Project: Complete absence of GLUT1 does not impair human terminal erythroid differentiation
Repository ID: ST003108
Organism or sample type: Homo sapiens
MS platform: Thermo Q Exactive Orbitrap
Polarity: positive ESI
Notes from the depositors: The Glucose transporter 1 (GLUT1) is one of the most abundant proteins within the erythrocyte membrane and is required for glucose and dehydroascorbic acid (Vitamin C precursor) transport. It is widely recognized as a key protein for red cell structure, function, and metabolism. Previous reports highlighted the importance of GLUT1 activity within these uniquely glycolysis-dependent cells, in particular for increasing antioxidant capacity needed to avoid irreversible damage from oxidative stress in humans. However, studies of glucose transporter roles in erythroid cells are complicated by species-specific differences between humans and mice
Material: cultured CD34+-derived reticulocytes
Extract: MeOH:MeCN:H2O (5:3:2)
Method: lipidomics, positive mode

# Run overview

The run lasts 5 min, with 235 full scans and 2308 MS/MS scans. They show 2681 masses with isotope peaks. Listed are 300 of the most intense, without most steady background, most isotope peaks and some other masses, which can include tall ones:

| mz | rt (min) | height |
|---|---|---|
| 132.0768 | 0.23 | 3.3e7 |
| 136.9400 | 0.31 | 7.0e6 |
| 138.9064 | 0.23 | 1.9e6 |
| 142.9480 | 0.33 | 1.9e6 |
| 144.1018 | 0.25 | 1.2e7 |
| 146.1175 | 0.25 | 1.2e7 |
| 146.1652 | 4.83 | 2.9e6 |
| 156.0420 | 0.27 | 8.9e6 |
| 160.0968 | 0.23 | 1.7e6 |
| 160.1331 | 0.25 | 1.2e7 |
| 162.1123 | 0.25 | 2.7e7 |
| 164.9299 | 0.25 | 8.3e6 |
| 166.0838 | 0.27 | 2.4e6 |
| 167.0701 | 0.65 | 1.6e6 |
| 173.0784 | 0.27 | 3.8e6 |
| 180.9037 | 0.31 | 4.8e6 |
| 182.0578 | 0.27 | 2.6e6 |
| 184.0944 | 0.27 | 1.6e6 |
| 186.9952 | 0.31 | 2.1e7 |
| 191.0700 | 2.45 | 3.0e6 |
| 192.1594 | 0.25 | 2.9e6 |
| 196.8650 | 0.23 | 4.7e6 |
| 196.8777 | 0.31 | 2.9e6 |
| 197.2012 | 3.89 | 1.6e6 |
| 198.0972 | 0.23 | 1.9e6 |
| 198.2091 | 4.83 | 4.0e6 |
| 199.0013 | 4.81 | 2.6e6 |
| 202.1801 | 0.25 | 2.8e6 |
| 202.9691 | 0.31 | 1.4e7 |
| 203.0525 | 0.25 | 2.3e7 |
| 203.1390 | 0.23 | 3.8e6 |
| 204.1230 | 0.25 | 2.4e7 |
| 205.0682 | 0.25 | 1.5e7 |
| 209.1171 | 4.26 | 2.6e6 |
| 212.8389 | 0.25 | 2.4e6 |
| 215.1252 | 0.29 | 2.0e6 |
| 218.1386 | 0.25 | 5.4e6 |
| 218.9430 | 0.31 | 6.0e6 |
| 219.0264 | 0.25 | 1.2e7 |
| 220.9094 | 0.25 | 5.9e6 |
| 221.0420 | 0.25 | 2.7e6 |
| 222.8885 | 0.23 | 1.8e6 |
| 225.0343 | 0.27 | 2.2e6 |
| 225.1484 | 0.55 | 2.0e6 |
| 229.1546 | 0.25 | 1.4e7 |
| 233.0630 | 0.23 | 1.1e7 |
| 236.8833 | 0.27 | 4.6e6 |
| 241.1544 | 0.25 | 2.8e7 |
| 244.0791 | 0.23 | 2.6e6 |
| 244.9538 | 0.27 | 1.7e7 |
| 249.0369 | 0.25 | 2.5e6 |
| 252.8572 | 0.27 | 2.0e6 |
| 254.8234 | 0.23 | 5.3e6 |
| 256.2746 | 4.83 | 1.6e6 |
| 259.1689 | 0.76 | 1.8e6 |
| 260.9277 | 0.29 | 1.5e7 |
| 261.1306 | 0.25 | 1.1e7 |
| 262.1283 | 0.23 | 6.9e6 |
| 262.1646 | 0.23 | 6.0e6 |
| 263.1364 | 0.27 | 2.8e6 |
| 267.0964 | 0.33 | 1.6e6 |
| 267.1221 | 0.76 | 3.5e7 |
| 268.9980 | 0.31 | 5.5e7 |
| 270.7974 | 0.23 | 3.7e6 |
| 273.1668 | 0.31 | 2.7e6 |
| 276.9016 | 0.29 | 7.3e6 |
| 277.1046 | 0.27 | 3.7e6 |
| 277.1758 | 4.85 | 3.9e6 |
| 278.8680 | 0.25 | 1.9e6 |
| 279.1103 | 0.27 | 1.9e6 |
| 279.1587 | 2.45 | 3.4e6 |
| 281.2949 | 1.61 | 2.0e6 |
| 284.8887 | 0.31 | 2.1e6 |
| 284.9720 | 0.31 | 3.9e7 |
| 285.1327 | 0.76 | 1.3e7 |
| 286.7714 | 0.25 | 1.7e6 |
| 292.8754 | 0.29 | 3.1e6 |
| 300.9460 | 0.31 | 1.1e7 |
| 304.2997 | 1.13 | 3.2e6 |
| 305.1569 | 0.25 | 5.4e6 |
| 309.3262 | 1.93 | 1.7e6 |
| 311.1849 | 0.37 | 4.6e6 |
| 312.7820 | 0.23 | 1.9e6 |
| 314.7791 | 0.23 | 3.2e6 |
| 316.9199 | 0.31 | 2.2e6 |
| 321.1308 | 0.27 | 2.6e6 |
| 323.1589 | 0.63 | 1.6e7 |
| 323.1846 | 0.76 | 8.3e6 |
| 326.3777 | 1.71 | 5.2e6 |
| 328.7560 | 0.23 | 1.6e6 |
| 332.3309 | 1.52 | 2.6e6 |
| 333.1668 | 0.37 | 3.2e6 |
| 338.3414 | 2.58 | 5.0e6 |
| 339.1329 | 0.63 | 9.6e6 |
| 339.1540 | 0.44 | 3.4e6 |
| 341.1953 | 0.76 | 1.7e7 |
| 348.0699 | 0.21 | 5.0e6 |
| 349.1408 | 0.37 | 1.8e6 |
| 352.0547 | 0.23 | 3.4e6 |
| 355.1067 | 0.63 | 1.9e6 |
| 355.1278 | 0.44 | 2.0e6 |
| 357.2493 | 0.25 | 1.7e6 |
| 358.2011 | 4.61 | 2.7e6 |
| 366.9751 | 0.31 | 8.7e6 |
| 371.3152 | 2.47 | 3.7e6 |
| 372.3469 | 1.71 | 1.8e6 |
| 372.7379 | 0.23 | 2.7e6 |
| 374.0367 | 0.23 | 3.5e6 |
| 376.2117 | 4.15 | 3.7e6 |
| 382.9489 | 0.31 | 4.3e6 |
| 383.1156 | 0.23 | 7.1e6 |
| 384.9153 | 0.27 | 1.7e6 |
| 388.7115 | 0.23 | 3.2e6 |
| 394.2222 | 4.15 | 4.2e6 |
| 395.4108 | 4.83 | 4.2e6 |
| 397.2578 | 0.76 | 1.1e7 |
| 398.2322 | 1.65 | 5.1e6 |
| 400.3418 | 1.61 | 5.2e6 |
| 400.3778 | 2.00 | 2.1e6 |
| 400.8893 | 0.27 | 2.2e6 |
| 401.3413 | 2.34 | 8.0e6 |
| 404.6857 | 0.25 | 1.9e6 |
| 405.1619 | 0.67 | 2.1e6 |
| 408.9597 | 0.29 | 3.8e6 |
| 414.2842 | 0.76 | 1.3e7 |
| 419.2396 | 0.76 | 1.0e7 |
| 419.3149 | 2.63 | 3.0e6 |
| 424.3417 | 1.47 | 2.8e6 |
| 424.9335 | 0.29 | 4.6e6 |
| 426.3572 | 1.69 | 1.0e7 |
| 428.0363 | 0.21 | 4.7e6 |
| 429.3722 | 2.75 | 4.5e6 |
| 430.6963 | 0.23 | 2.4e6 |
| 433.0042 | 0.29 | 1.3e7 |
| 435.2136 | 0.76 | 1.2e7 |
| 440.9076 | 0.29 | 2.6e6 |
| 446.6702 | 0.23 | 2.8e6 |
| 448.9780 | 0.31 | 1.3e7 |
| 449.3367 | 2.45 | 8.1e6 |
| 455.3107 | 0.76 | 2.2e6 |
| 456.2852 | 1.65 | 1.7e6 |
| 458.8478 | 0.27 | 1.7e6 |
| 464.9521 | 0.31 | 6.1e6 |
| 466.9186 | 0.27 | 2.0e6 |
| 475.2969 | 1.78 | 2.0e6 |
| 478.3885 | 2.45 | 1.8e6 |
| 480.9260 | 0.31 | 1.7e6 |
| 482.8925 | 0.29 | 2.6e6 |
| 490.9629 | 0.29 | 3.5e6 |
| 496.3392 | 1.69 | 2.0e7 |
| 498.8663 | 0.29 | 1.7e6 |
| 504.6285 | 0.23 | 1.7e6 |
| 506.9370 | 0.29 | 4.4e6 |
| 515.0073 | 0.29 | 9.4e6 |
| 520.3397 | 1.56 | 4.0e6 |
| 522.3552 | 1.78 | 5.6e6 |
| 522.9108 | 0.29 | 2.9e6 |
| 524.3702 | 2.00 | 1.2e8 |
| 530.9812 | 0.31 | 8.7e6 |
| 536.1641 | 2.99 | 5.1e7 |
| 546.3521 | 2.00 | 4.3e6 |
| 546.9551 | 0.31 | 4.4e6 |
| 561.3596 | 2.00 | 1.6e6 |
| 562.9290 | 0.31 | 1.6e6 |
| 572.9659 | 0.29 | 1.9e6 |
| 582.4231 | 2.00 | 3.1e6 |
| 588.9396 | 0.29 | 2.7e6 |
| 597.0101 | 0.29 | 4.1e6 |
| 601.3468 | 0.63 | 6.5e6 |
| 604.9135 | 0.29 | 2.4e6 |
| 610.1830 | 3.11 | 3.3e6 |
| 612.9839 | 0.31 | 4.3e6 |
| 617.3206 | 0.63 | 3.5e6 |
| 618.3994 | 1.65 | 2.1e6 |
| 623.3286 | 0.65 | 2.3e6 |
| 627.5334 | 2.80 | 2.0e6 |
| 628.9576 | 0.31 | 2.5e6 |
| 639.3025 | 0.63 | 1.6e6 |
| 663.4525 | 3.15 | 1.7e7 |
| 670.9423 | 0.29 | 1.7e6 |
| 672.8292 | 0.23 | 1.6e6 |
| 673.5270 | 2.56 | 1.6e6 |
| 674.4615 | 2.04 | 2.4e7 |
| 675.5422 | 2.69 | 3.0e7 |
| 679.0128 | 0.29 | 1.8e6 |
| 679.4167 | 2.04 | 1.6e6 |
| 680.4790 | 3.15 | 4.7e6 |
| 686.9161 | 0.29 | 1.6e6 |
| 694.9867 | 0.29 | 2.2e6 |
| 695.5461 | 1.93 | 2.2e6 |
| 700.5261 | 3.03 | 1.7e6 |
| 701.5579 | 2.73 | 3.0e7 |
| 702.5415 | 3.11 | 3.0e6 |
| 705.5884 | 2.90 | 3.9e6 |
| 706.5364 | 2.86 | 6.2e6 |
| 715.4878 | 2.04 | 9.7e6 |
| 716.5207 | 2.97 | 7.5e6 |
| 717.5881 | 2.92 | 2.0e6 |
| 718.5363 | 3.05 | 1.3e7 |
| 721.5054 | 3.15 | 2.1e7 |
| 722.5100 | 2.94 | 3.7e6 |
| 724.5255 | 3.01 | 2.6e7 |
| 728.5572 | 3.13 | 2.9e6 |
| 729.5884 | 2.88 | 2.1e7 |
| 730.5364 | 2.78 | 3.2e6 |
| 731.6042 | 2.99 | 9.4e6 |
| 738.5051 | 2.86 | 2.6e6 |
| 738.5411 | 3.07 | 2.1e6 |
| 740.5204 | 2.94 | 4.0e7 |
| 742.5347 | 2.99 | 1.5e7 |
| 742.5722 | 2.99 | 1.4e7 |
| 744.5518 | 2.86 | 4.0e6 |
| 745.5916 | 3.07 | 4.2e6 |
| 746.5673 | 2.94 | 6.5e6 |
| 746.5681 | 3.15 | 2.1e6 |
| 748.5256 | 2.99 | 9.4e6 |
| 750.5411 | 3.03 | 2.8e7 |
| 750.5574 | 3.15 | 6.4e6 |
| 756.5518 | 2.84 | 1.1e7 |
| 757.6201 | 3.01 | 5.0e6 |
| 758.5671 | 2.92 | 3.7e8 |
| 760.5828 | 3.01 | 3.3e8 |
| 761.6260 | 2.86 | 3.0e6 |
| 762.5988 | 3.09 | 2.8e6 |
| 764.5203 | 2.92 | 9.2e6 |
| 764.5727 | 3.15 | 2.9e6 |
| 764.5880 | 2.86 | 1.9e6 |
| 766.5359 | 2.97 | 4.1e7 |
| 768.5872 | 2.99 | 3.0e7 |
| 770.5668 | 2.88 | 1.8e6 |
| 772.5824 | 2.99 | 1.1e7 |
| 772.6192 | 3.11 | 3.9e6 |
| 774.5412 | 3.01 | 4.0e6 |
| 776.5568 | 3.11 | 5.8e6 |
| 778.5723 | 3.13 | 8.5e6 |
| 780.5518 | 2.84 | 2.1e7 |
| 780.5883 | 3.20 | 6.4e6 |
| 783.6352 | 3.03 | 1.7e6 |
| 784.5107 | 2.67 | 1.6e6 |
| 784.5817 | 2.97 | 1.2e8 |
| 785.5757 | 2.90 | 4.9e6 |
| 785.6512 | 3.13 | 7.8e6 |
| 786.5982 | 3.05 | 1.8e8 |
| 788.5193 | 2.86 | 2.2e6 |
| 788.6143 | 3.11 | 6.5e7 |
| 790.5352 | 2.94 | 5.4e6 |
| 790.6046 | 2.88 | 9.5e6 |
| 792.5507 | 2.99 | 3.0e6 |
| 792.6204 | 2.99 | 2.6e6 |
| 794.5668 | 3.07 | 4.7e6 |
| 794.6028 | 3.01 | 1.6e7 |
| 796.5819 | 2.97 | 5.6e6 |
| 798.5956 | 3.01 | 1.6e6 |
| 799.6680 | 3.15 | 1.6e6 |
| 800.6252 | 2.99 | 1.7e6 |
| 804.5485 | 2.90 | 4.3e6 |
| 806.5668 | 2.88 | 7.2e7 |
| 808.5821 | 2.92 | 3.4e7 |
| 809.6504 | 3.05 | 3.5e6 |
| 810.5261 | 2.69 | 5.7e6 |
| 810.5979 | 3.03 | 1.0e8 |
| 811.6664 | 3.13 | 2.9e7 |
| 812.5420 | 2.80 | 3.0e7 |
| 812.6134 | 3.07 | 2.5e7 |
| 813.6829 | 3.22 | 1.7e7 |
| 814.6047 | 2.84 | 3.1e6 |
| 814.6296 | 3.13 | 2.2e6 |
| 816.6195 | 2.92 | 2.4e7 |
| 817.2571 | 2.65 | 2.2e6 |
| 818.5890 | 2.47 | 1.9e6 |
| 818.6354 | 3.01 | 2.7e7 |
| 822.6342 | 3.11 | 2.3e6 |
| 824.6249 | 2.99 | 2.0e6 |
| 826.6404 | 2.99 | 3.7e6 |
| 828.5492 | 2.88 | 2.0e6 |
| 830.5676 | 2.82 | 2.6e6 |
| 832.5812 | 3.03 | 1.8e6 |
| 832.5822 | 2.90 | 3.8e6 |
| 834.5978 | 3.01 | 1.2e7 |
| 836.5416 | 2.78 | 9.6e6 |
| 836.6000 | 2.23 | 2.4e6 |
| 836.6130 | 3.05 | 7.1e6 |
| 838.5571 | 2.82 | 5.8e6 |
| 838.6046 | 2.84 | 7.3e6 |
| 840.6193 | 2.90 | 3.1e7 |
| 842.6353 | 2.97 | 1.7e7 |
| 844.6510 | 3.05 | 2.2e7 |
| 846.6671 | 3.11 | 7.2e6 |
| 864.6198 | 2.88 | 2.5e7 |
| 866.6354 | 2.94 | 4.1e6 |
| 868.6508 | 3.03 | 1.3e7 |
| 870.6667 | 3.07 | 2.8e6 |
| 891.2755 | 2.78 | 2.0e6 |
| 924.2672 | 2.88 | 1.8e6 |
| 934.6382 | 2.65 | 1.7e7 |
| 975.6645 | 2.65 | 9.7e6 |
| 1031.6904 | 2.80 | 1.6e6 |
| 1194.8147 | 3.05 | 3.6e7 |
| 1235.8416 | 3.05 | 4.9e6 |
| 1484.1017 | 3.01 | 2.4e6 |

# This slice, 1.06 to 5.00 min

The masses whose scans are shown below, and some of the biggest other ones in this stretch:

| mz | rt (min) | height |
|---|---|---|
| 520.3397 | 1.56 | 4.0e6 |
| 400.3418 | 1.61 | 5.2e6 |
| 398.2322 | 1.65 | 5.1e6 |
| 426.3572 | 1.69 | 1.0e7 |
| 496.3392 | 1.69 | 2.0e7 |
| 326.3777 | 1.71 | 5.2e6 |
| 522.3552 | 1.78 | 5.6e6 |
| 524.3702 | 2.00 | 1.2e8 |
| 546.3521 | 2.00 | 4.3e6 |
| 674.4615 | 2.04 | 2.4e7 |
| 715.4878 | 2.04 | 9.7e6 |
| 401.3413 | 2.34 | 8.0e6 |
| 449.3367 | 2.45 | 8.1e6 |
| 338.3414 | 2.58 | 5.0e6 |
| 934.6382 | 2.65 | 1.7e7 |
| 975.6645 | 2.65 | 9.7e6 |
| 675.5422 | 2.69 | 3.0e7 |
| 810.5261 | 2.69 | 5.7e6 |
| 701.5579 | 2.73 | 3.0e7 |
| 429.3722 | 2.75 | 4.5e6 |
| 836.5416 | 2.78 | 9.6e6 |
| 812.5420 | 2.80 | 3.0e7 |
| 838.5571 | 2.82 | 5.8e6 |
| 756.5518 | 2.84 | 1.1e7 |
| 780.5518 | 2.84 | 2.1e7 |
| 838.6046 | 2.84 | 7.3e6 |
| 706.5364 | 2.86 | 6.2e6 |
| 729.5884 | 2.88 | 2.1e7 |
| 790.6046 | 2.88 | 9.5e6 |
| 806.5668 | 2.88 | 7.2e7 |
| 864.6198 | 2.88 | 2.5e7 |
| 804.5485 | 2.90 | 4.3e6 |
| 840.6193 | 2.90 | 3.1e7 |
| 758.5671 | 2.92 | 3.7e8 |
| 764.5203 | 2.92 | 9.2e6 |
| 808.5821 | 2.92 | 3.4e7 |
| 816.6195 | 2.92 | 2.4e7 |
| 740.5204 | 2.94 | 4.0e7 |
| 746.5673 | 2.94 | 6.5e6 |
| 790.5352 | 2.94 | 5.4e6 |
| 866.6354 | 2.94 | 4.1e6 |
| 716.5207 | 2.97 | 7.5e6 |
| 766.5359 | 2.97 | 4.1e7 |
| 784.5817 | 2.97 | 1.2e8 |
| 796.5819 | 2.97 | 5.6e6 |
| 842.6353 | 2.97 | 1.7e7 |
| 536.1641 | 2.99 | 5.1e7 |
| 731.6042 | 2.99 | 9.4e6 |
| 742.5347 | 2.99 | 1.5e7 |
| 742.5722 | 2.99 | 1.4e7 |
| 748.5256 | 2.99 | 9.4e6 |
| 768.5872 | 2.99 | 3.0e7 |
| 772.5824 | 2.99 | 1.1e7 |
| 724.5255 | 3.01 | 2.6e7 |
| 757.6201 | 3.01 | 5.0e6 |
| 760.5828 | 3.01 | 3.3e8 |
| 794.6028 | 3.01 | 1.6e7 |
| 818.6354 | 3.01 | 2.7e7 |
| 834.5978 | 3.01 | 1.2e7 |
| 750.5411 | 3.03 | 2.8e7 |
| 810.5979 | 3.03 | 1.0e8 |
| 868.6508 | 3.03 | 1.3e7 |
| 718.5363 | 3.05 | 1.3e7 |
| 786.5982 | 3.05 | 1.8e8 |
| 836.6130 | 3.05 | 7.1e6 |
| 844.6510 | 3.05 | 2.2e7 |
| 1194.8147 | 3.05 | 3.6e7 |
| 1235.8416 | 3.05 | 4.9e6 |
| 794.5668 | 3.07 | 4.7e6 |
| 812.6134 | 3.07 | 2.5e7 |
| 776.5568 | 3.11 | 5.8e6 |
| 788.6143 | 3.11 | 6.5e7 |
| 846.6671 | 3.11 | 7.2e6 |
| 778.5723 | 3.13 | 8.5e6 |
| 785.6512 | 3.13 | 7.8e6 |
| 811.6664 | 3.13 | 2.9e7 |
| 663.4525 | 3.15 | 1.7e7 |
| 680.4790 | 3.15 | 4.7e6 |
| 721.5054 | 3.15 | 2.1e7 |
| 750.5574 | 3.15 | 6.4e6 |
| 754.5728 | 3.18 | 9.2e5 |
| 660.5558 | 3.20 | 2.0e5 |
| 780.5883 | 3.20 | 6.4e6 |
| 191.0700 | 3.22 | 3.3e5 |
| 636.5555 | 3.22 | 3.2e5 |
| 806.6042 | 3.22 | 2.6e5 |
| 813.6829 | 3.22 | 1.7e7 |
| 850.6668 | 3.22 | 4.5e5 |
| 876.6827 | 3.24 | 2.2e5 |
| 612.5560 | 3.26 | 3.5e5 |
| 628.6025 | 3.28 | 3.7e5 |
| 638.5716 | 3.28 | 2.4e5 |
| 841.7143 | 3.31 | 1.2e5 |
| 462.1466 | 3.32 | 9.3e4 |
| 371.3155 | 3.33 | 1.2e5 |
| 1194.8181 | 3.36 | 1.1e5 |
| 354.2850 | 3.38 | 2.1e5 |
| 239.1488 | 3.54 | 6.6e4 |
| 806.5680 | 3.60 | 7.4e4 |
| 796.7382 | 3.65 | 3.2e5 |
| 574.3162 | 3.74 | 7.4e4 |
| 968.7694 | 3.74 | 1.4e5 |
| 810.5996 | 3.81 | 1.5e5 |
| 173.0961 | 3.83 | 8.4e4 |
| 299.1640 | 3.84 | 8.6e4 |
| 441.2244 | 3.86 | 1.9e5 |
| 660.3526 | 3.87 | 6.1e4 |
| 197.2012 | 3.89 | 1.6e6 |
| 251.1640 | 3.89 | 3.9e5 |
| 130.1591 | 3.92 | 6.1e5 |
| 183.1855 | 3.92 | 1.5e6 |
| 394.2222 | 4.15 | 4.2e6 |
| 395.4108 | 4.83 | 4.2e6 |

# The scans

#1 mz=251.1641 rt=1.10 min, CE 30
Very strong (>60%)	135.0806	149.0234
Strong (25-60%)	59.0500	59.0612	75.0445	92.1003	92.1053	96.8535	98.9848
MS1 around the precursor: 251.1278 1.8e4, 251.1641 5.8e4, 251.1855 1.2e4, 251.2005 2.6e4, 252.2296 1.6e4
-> Composition C15H23O3+; not identified further. Some main peaks are unassigned, so the spectrum may be mixed. The spectrum may be mixed.

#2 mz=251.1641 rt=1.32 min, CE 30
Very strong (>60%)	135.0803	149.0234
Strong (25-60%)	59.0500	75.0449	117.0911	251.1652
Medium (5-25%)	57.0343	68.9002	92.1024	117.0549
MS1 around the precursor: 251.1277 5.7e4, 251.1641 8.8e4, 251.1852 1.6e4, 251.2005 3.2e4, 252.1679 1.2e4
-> Composition C15H23O3+; not identified further.
Assigned peaks:
  251.1652: C15H23O3+ precursor
  135.0803: C9H11O+
  117.0911: C6H13O2+
  117.0549: C5H9O3+
  75.0449: C3H7O2+
  59.0500: C3H7O+
  57.0343: C3H5O+

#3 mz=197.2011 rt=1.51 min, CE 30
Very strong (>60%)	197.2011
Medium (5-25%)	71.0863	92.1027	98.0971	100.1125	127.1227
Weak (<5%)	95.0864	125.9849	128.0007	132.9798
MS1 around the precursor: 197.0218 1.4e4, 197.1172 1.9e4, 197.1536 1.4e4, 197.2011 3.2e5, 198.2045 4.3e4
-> Composition C12H25N2+; not identified further.
Assigned peaks:
  197.2011: C12H25N2+ precursor
  127.1227: C7H15N2+
  100.1125: C6H14N+
  98.0971: C6H12N+
  95.0864: C7H11+
  71.0863: C5H11+

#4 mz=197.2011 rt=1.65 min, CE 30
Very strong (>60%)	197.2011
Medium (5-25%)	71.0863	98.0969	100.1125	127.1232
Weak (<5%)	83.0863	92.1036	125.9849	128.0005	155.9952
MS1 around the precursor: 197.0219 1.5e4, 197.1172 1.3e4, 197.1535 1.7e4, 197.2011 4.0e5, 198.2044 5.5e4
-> Composition C12H25N2+; not identified further.
Assigned peaks:
  197.2011: C12H25N2+ precursor
  127.1232: C7H15N2+
  100.1125: C6H14N+
  98.0969: C6H12N+
  83.0863: C6H11+
  71.0863: C5H11+

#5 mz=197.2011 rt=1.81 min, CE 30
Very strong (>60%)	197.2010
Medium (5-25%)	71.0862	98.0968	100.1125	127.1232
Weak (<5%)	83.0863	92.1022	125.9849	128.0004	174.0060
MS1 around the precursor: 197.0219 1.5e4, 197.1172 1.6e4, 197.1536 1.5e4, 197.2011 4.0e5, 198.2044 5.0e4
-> Composition C12H25N2+; not identified further.
Assigned peaks:
  197.2010: C12H25N2+ precursor
  127.1232: C7H15N2+
  100.1125: C6H14N+
  98.0968: C6H12N+
  83.0863: C6H11+
  71.0862: C5H11+

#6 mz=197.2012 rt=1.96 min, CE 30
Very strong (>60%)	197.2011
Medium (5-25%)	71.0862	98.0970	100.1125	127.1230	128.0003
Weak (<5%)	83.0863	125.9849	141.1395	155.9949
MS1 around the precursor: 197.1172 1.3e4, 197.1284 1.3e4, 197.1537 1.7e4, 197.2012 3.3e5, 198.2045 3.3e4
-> Composition C12H25N2+; not identified further.
Assigned peaks:
  197.2011: C12H25N2+ precursor
  141.1395: C8H17N2+
  127.1230: C7H15N2+
  100.1125: C6H14N+
  98.0970: C6H12N+
  83.0863: C6H11+
  71.0862: C5H11+

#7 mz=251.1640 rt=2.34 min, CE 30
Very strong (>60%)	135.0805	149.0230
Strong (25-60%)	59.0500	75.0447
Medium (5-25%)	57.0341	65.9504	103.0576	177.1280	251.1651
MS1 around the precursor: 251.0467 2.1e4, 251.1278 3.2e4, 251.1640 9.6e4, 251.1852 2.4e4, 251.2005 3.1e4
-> Composition C15H23O3+; not identified further.
Assigned peaks:
  251.1651: C15H23O3+ precursor
  177.1280: C12H17O+
  135.0805: C9H11O+
  75.0447: C3H7O2+
  59.0500: C3H7O+
  57.0341: C3H5O+

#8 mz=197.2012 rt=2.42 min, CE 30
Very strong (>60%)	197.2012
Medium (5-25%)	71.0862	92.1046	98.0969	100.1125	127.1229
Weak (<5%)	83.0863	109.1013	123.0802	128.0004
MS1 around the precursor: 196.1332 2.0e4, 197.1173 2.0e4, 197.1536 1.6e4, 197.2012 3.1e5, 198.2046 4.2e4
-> Tentative composition C12H25N2+. The call may need more than this one scan.
Assigned peaks:
  197.2012: C12H25N2+ precursor
  127.1229: C7H15N2+
  109.1013: C8H13+
  100.1125: C6H14N+
  98.0969: C6H12N+
  83.0863: C6H11+
  71.0862: C5H11+

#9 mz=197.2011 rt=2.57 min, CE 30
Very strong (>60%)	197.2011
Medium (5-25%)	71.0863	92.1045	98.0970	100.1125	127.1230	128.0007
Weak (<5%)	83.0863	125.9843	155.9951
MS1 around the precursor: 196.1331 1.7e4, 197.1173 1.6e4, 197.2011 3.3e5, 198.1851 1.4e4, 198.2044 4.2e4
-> Composition C12H25N2+; not identified further.
Assigned peaks:
  197.2011: C12H25N2+ precursor
  127.1230: C7H15N2+
  100.1125: C6H14N+
  98.0970: C6H12N+
  83.0863: C6H11+
  71.0863: C5H11+

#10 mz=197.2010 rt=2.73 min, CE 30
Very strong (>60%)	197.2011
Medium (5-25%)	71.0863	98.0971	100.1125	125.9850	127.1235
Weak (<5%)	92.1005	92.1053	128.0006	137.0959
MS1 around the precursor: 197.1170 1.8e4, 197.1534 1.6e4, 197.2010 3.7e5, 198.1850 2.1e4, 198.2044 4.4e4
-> Composition C12H25N2+; not identified further.
Assigned peaks:
  197.2011: C12H25N2+ precursor
  127.1235: C7H15N2+
  100.1125: C6H14N+
  98.0971: C6H12N+
  71.0863: C5H11+

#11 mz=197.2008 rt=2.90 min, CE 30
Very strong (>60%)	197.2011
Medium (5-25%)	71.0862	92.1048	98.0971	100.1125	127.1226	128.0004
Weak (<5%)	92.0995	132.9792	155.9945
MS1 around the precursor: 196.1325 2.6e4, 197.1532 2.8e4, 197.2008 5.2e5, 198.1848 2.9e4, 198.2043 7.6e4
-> Composition C12H25N2+; not identified further.
Assigned peaks:
  197.2011: C12H25N2+ precursor
  127.1226: C7H15N2+
  100.1125: C6H14N+
  98.0971: C6H12N+
  71.0862: C5H11+

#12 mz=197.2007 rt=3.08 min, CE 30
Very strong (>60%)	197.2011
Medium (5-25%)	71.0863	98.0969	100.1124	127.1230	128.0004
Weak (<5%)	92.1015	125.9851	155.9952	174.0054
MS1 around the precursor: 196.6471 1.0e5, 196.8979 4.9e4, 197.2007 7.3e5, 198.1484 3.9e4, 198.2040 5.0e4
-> Composition C12H25N2+; not identified further.
Assigned peaks:
  197.2011: C12H25N2+ precursor
  127.1230: C7H15N2+
  100.1124: C6H14N+
  98.0969: C6H12N+
  71.0863: C5H11+

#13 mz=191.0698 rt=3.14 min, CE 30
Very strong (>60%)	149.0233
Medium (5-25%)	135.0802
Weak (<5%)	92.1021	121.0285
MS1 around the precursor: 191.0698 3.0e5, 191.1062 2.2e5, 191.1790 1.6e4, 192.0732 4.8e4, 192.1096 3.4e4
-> Composition C11H11O3+; not identified further.
Assigned peaks:
  149.0233: C8H5O3+
  135.0802: C9H11O+

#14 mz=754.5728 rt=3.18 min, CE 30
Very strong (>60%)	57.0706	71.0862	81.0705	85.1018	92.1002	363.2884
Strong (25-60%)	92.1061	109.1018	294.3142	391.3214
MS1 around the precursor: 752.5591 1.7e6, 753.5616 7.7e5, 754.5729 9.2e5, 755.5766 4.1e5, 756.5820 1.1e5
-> Tentative composition C43H81NO7P+.
Assigned peaks:
  391.3214: C25H43O3+
  109.1018: C8H13+
  85.1018: C6H13+
  81.0705: C6H9+
  71.0862: C5H11+
  57.0706: C4H9+

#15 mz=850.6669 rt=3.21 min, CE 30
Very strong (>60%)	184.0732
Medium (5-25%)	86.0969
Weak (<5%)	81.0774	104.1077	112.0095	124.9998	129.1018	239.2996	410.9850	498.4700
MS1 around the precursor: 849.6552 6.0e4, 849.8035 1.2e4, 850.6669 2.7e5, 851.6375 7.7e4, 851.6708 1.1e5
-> Lipid: PC O-42:5 (C50H92NO7P, [M+H]+).
Assigned peaks:
  184.0732: C5H15NO4P+
  124.9998: C2H6O4P+
  86.0969: C5H12N+

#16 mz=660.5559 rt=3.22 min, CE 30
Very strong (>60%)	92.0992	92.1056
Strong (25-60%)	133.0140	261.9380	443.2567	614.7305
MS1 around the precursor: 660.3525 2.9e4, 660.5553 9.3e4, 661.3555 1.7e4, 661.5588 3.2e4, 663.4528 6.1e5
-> Tentative composition C39H75NNaO5+. Another ion of the same compound would help confirm this. Some main peaks are unassigned, so the spectrum may be mixed.

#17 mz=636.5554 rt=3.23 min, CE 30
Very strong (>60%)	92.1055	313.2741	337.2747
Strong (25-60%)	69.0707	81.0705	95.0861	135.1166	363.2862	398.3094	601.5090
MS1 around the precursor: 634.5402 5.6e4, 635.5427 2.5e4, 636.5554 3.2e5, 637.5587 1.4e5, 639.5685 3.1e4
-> Tentative composition C39H74NO5+. Likely class: Glycerolipids.
Assigned peaks:
  337.2747: C21H37O3+
  313.2741: C19H37O3+
  135.1166: C10H15+
  95.0861: C7H11+
  81.0705: C6H9+
  69.0707: C5H9+

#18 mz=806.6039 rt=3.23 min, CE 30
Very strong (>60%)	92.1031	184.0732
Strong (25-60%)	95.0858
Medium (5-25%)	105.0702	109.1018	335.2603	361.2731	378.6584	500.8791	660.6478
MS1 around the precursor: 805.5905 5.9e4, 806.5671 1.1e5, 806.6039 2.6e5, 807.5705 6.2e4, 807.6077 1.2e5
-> Tentative composition C47H85NO7P+. Likely class: Glycerophospholipids.
Assigned peaks:
  335.2603: C21H35O3+
  184.0732: C5H15NO4P+
  109.1018: C8H13+
  105.0702: C8H9+
  95.0858: C7H11+

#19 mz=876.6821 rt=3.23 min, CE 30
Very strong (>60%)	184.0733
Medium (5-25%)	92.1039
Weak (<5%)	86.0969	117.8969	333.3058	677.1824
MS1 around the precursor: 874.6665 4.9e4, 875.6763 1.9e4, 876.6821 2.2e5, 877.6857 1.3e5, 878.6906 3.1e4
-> Level 3: PC O-44:6 | C52H94NO7P | [M+H]+.
Assigned peaks:
  184.0733: C5H15NO4P+
  86.0969: C5H12N+

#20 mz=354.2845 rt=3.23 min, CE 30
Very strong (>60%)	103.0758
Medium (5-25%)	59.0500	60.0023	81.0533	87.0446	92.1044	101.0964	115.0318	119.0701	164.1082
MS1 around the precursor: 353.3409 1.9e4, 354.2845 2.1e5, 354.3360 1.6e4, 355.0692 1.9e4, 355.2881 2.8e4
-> C17H40NO6+; most likely C17H36O6 as [M+NH4]+. No structure assigned. Likely class: Organooxygen compounds.
Ranked candidates for C17H36O6 [M+NH4]+:
  CCCCOCCOCCOCOCCOCCOCCCC: 24%
  something else: 76%
Assigned peaks:
  164.1082: C10H14NO+
  119.0701: C5H11O3+
  103.0758: C5H11O2+
  101.0964: C6H13O+
  87.0446: C4H7O2+
  59.0500: C3H7O+

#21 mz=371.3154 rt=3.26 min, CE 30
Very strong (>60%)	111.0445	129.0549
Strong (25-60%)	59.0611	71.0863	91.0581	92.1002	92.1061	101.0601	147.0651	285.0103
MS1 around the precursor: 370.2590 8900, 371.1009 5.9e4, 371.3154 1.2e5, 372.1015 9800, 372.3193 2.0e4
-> Composition C22H43O4+; not identified further.
Assigned peaks:
  147.0651: C6H11O4+
  129.0549: C6H9O3+
  111.0445: C6H7O2+
  101.0601: C5H9O2+
  71.0863: C5H11+

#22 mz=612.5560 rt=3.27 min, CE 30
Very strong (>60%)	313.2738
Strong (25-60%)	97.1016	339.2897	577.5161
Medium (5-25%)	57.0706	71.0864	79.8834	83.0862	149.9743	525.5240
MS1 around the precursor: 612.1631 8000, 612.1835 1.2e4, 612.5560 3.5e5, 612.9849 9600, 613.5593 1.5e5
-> C37H74NO5+; most likely C37H70O5 as [M+NH4]+. No structure assigned. Likely class: Glycerolipids.
Assigned peaks:
  525.5240: C34H69O3+
  339.2897: C21H39O3+
  313.2738: C19H37O3+
  97.1016: C7H13+
  83.0862: C6H11+
  71.0864: C5H11+
  57.0706: C4H9+

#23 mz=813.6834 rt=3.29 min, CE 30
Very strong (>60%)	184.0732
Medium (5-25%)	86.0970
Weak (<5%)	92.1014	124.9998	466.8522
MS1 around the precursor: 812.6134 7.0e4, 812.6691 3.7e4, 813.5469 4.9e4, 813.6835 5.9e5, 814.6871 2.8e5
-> [M+H]+ of SM 42:2;O2, C47H93N2O6P (rule-based lipid annotation).
Assigned peaks:
  184.0732: C5H15NO4P+
  86.0970: C5H12N+

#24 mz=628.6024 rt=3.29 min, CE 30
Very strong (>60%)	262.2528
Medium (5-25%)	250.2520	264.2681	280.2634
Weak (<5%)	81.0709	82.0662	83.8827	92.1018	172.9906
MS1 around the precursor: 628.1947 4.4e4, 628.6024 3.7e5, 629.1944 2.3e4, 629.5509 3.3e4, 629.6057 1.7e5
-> A weak lead: Cer 42:3;O2, C42H79NO3, [M+H-H2O]+.
Assigned peaks:
  280.2634: C18H34NO+
  262.2528: C18H32N+

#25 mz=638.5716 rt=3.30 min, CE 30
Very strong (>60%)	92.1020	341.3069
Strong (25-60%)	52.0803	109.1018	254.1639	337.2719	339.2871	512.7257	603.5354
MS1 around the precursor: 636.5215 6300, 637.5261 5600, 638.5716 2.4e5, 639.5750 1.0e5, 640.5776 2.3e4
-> Composition C39H76NO5+; not identified further.

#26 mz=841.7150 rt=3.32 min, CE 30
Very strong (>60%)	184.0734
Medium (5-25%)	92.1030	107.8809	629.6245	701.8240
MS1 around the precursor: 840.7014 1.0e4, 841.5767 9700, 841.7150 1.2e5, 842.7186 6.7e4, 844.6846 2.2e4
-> SM 44:2;O2, C49H97N2O6P, [M+H]+; sphingomyelin by its class-specific fragments.
Assigned peaks:
  629.6245: C43H81O2+
  184.0734: C5H15NO4P+

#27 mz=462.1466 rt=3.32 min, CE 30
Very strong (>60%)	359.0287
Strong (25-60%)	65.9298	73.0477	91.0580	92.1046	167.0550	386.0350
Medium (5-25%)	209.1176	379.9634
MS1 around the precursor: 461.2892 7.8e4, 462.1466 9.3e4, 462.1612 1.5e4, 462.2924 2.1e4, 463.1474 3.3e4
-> Reads as siloxane background ion.

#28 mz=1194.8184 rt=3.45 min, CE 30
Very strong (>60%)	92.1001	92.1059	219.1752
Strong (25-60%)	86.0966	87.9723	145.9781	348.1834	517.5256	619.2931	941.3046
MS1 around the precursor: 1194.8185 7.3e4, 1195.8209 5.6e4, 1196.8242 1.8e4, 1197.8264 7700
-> Tentative composition C73H112NO12+. Some main peaks are unassigned, so the spectrum may be mixed.

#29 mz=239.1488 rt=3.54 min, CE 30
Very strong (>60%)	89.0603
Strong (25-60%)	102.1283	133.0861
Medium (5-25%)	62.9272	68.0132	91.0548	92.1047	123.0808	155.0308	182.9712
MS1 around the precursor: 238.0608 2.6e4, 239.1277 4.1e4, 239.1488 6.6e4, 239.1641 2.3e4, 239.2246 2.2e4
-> Tentatively pentaethylene glycol, OCCOCCOCCOCCOCCO (C10H22O6, [M+H]+). The spectrum may be mixed.
Ranked candidates for C10H22O6 [M+H]+:
  pentaethylene glycol, OCCOCCOCCOCCOCCO: 57%
  something else: 43%
Assigned peaks:
  133.0861: C6H13O3+
  123.0808: C8H11O+
  91.0548: C7H7+
  89.0603: C4H9O2+

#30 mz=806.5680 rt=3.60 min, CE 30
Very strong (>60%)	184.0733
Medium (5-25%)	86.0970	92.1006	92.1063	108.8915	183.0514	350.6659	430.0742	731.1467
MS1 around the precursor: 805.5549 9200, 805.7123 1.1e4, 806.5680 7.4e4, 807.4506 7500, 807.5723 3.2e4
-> C46H81NO8P+; most likely C46H80NO8P as [M+H]+. No structure assigned.

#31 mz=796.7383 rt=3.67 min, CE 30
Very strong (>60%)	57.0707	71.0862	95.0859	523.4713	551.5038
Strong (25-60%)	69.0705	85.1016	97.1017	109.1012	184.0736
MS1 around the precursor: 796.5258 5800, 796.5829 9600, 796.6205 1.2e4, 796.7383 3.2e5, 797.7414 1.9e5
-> triacylglycerol; TG 46:0; C49H94O6; [M+NH4]+.
Assigned peaks:
  551.5038: C35H67O4+
  109.1012: C8H13+
  97.1017: C7H13+
  95.0859: C7H11+
  85.1016: C6H13+
  71.0862: C5H11+
  69.0705: C5H9+
  57.0707: C4H9+

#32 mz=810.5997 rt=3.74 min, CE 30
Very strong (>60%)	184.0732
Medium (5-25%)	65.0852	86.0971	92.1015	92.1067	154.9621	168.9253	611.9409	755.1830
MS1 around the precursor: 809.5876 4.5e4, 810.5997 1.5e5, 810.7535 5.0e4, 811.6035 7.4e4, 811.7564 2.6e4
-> [M+H]+ of PC 38:4, C46H84NO8P (rule-based lipid annotation).
Assigned peaks:
  184.0732: C5H15NO4P+
  86.0971: C5H12N+

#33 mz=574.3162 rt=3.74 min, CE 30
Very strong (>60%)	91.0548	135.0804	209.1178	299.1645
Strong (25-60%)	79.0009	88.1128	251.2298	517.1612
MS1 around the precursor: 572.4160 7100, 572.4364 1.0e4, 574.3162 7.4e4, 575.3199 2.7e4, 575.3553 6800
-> Composition C35H44NO6+; not identified further. Likely class: Benzene and substituted derivatives.
Assigned peaks:
  299.1645: C19H23O3+
  209.1178: C12H17O3+
  135.0804: C9H11O+
  91.0548: C7H7+

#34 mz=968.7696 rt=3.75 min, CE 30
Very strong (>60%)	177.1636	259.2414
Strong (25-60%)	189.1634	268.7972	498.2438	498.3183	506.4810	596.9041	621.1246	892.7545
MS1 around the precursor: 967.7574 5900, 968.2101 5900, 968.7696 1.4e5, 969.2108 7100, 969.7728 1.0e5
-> Tentative composition C63H102NO6+.

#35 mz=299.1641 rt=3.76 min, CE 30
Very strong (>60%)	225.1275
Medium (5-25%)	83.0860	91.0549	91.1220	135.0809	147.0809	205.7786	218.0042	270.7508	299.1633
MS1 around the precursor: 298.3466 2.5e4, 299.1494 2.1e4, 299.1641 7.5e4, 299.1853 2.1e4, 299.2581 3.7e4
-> Composition C19H23O3+; not identified further. Possibly formed in the source.
Assigned peaks:
  299.1633: C19H23O3+ precursor
  225.1275: C16H17O+
  147.0809: C10H11O+
  135.0809: C9H11O+
  91.0549: C7H7+
  83.0860: C6H11+

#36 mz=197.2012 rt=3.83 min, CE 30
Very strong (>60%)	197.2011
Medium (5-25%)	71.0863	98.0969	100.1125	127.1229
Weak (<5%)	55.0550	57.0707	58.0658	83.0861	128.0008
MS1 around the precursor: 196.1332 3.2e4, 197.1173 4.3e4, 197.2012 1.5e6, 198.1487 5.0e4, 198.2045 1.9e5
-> Composition C12H25N2+; not identified further.
Assigned peaks:
  197.2011: C12H25N2+ precursor
  127.1229: C7H15N2+
  100.1125: C6H14N+
  98.0969: C6H12N+
  83.0861: C6H11+
  71.0863: C5H11+
  58.0658: C3H8N+
  57.0707: C4H9+
  55.0550: C4H7+

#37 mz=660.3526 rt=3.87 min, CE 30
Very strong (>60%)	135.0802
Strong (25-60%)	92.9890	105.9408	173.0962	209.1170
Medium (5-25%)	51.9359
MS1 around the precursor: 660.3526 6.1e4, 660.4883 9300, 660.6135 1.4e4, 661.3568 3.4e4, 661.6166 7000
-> Tentative composition C39H50NO8+. Another ion of the same compound would help confirm this.
Assigned peaks:
  209.1170: C12H17O3+
  173.0962: C12H13O+
  135.0802: C9H11O+

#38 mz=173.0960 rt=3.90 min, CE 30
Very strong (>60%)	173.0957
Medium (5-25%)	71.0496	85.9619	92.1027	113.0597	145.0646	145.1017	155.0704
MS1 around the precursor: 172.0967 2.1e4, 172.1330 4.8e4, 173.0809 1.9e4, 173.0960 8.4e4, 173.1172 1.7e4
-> Tentative composition C12H13O+. Possibly formed in the source. The spectrum may be mixed.

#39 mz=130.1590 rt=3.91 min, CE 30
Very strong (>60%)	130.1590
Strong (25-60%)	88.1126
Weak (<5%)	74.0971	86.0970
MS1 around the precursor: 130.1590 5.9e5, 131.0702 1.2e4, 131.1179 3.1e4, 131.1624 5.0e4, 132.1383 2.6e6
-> Composition C8H20N+; not identified further. Likely class: Organonitrogen compounds.
Assigned peaks:
  130.1590: C8H20N+ precursor
  88.1126: C5H14N+
  74.0971: C4H12N+

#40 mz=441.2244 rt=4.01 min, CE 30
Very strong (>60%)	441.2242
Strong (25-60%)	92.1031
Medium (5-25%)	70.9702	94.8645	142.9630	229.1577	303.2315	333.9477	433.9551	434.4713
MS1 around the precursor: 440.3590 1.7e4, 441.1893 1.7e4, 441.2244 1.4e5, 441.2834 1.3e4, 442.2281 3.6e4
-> Composition C24H34NaO6+; not identified further. Another ion of the same compound would help confirm this. Some main peaks are unassigned, so the spectrum may be mixed.

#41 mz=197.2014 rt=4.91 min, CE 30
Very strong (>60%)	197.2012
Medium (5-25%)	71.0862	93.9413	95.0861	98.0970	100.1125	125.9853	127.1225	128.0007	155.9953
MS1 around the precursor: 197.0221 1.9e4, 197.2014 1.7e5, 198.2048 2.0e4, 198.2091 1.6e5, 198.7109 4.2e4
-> Tentative composition C12H25N2+. The call may need more than this one scan.
Assigned peaks:
  197.2012: C12H25N2+ precursor
  127.1225: C7H15N2+
  100.1125: C6H14N+
  98.0970: C6H12N+
  95.0861: C7H11+
  71.0862: C5H11+

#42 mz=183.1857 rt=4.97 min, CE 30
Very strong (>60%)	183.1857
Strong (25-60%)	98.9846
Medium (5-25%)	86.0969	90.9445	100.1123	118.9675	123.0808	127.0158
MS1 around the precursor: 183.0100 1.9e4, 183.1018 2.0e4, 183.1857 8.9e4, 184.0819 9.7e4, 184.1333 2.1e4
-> Tentative composition C11H23N2+. The call may need more than this one scan. The spectrum may be mixed.

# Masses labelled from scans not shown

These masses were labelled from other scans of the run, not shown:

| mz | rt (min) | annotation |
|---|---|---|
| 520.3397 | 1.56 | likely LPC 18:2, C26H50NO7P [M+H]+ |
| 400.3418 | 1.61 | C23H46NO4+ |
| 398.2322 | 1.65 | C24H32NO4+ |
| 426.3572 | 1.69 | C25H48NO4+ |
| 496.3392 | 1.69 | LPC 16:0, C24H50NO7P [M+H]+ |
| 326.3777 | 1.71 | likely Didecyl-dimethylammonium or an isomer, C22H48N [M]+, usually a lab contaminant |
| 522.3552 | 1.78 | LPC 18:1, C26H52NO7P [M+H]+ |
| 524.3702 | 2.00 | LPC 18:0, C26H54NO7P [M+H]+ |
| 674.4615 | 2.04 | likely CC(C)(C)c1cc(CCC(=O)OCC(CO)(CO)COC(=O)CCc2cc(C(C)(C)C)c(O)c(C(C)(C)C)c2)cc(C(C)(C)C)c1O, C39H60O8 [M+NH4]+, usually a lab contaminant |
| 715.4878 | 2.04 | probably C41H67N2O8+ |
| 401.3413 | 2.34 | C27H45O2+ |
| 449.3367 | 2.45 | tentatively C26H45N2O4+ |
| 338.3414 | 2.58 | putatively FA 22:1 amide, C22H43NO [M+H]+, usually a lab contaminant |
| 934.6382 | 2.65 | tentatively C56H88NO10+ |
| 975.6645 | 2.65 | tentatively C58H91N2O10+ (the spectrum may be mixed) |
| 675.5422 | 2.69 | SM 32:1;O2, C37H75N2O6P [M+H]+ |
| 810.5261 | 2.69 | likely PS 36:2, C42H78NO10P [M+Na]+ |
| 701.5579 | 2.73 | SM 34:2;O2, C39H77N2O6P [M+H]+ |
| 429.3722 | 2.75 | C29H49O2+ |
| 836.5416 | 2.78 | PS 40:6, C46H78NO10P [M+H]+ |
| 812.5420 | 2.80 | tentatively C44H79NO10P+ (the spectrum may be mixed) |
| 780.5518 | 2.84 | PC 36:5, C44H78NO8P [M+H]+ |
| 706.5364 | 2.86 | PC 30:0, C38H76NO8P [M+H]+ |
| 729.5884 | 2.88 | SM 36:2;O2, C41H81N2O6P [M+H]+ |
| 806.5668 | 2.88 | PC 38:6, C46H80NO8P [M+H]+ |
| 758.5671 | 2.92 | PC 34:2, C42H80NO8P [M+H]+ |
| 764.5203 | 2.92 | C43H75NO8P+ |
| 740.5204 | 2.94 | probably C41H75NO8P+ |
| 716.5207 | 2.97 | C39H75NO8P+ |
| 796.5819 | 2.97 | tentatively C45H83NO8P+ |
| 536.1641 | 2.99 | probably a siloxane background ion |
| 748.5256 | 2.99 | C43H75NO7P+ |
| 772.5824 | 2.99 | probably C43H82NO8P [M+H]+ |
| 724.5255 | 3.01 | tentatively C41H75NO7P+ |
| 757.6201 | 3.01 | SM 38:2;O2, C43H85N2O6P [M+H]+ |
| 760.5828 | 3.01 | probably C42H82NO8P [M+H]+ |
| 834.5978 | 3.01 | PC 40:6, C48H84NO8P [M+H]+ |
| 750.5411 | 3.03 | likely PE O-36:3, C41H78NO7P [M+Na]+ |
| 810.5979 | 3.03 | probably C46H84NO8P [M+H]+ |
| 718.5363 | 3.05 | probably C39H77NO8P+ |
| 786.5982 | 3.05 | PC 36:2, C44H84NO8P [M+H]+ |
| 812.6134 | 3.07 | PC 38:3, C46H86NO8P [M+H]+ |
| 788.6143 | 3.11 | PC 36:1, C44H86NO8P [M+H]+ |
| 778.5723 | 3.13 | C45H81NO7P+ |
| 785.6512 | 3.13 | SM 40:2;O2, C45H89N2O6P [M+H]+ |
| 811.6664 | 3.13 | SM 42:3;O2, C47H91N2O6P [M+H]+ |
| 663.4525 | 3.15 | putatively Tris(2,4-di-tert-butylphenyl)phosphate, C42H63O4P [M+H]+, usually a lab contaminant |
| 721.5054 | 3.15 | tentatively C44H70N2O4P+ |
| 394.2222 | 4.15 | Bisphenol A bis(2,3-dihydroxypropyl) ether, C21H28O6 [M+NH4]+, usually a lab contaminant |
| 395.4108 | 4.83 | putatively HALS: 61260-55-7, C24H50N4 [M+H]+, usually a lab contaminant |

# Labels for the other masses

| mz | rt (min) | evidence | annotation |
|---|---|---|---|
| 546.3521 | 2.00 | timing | probably [M+Na]+ of the molecule that gives 524.3702 (LPC 18:0) |
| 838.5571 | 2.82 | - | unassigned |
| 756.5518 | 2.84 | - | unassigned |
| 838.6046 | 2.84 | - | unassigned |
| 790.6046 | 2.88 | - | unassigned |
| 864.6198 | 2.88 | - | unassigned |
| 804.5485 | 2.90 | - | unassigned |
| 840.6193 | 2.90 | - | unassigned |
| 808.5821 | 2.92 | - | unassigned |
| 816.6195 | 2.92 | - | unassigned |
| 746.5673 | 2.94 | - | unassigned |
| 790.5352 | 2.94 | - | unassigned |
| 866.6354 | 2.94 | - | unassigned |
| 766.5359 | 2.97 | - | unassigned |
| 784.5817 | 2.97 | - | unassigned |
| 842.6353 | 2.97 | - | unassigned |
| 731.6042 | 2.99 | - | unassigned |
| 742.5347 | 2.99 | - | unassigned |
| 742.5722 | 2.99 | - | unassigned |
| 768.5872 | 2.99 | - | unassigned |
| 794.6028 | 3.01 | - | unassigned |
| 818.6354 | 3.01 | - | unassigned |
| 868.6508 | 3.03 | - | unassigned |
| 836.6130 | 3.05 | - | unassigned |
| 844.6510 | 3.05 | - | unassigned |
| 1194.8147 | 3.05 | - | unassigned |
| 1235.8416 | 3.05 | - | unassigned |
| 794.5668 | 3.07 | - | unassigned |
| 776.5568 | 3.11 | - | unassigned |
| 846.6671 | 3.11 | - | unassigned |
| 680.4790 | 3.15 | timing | probably [M+NH4]+ of the molecule that gives 663.4525 (putatively Tris(2,4-di-tert-butylphenyl)phosphate), usually a lab contaminant |
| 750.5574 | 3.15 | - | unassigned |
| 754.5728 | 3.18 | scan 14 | tentatively C43H81NO7P+ |
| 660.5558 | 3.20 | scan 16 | tentatively C39H75NNaO5+ (the spectrum may be mixed) |
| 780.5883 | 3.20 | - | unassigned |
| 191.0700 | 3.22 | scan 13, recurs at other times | C11H11O3+ (perhaps background, or a peak's tail) |
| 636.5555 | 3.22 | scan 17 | tentatively C39H74NO5+ |
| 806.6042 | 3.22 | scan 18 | tentatively C47H85NO7P+ |
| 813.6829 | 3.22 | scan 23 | SM 42:2;O2, C47H93N2O6P [M+H]+ |
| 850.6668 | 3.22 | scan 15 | PC O-42:5, C50H92NO7P [M+H]+ |
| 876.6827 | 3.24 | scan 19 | PC O-44:6, C52H94NO7P [M+H]+ |
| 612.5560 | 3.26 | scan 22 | probably C37H70O5 [M+NH4]+ |
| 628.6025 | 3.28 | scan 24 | tentatively Cer 42:3;O2, C42H79NO3 [M+H-H2O]+ |
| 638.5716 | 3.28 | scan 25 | probably C39H76NO5+ |
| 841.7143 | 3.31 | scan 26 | SM 44:2;O2, C49H97N2O6P [M+H]+ |
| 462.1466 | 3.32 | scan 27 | probably a siloxane background ion |
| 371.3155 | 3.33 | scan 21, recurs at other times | C22H43O4+ (perhaps background, or a peak's tail) |
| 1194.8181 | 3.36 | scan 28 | tentatively C73H112NO12+ (the spectrum may be mixed) |
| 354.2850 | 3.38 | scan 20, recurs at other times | probably C17H36O6 [M+NH4]+ (perhaps background, or a peak's tail) |
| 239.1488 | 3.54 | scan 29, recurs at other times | tentatively pentaethylene glycol, C10H22O6 [M+H]+ (the spectrum may be mixed), usually a lab contaminant (perhaps background, or a peak's tail) |
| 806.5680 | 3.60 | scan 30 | probably C46H80NO8P [M+H]+ |
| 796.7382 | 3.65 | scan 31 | TG 46:0, C49H94O6 [M+NH4]+ |
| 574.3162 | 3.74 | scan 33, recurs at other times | C35H44NO6+ (perhaps background, or a peak's tail) |
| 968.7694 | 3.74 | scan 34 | tentatively C63H102NO6+ |
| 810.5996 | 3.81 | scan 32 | PC 38:4, C46H84NO8P [M+H]+ |
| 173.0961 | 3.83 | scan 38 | tentatively C12H13O+ (the spectrum may be mixed) |
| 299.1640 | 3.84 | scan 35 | C19H23O3+ |
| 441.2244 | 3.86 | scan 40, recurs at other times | probably C24H34NaO6+ (the spectrum may be mixed) (perhaps background, or a peak's tail) |
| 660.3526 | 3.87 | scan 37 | tentatively C39H50NO8+ |
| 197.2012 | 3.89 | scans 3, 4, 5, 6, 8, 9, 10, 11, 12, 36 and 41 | C12H25N2+ |
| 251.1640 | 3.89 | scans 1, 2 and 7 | probably C15H23O3+ (the spectrum may be mixed) |
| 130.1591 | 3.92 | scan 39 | C8H20N+ |
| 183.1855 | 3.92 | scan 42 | tentatively C11H23N2+ (the spectrum may be mixed) |

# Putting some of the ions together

- At 2.00 min, 2 masses probably come from one molecule, LPC 18:0 (C26H54NO7P): 524.3702 [M+H]+ and 546.3521 [M+Na]+.
- At 3.15 min, 2 masses probably come from one molecule, putatively Tris(2,4-di-tert-butylphenyl)phosphate (C42H63O4P), usually a lab contaminant: 663.4525 [M+H]+ and 680.4790 [M+NH4]+.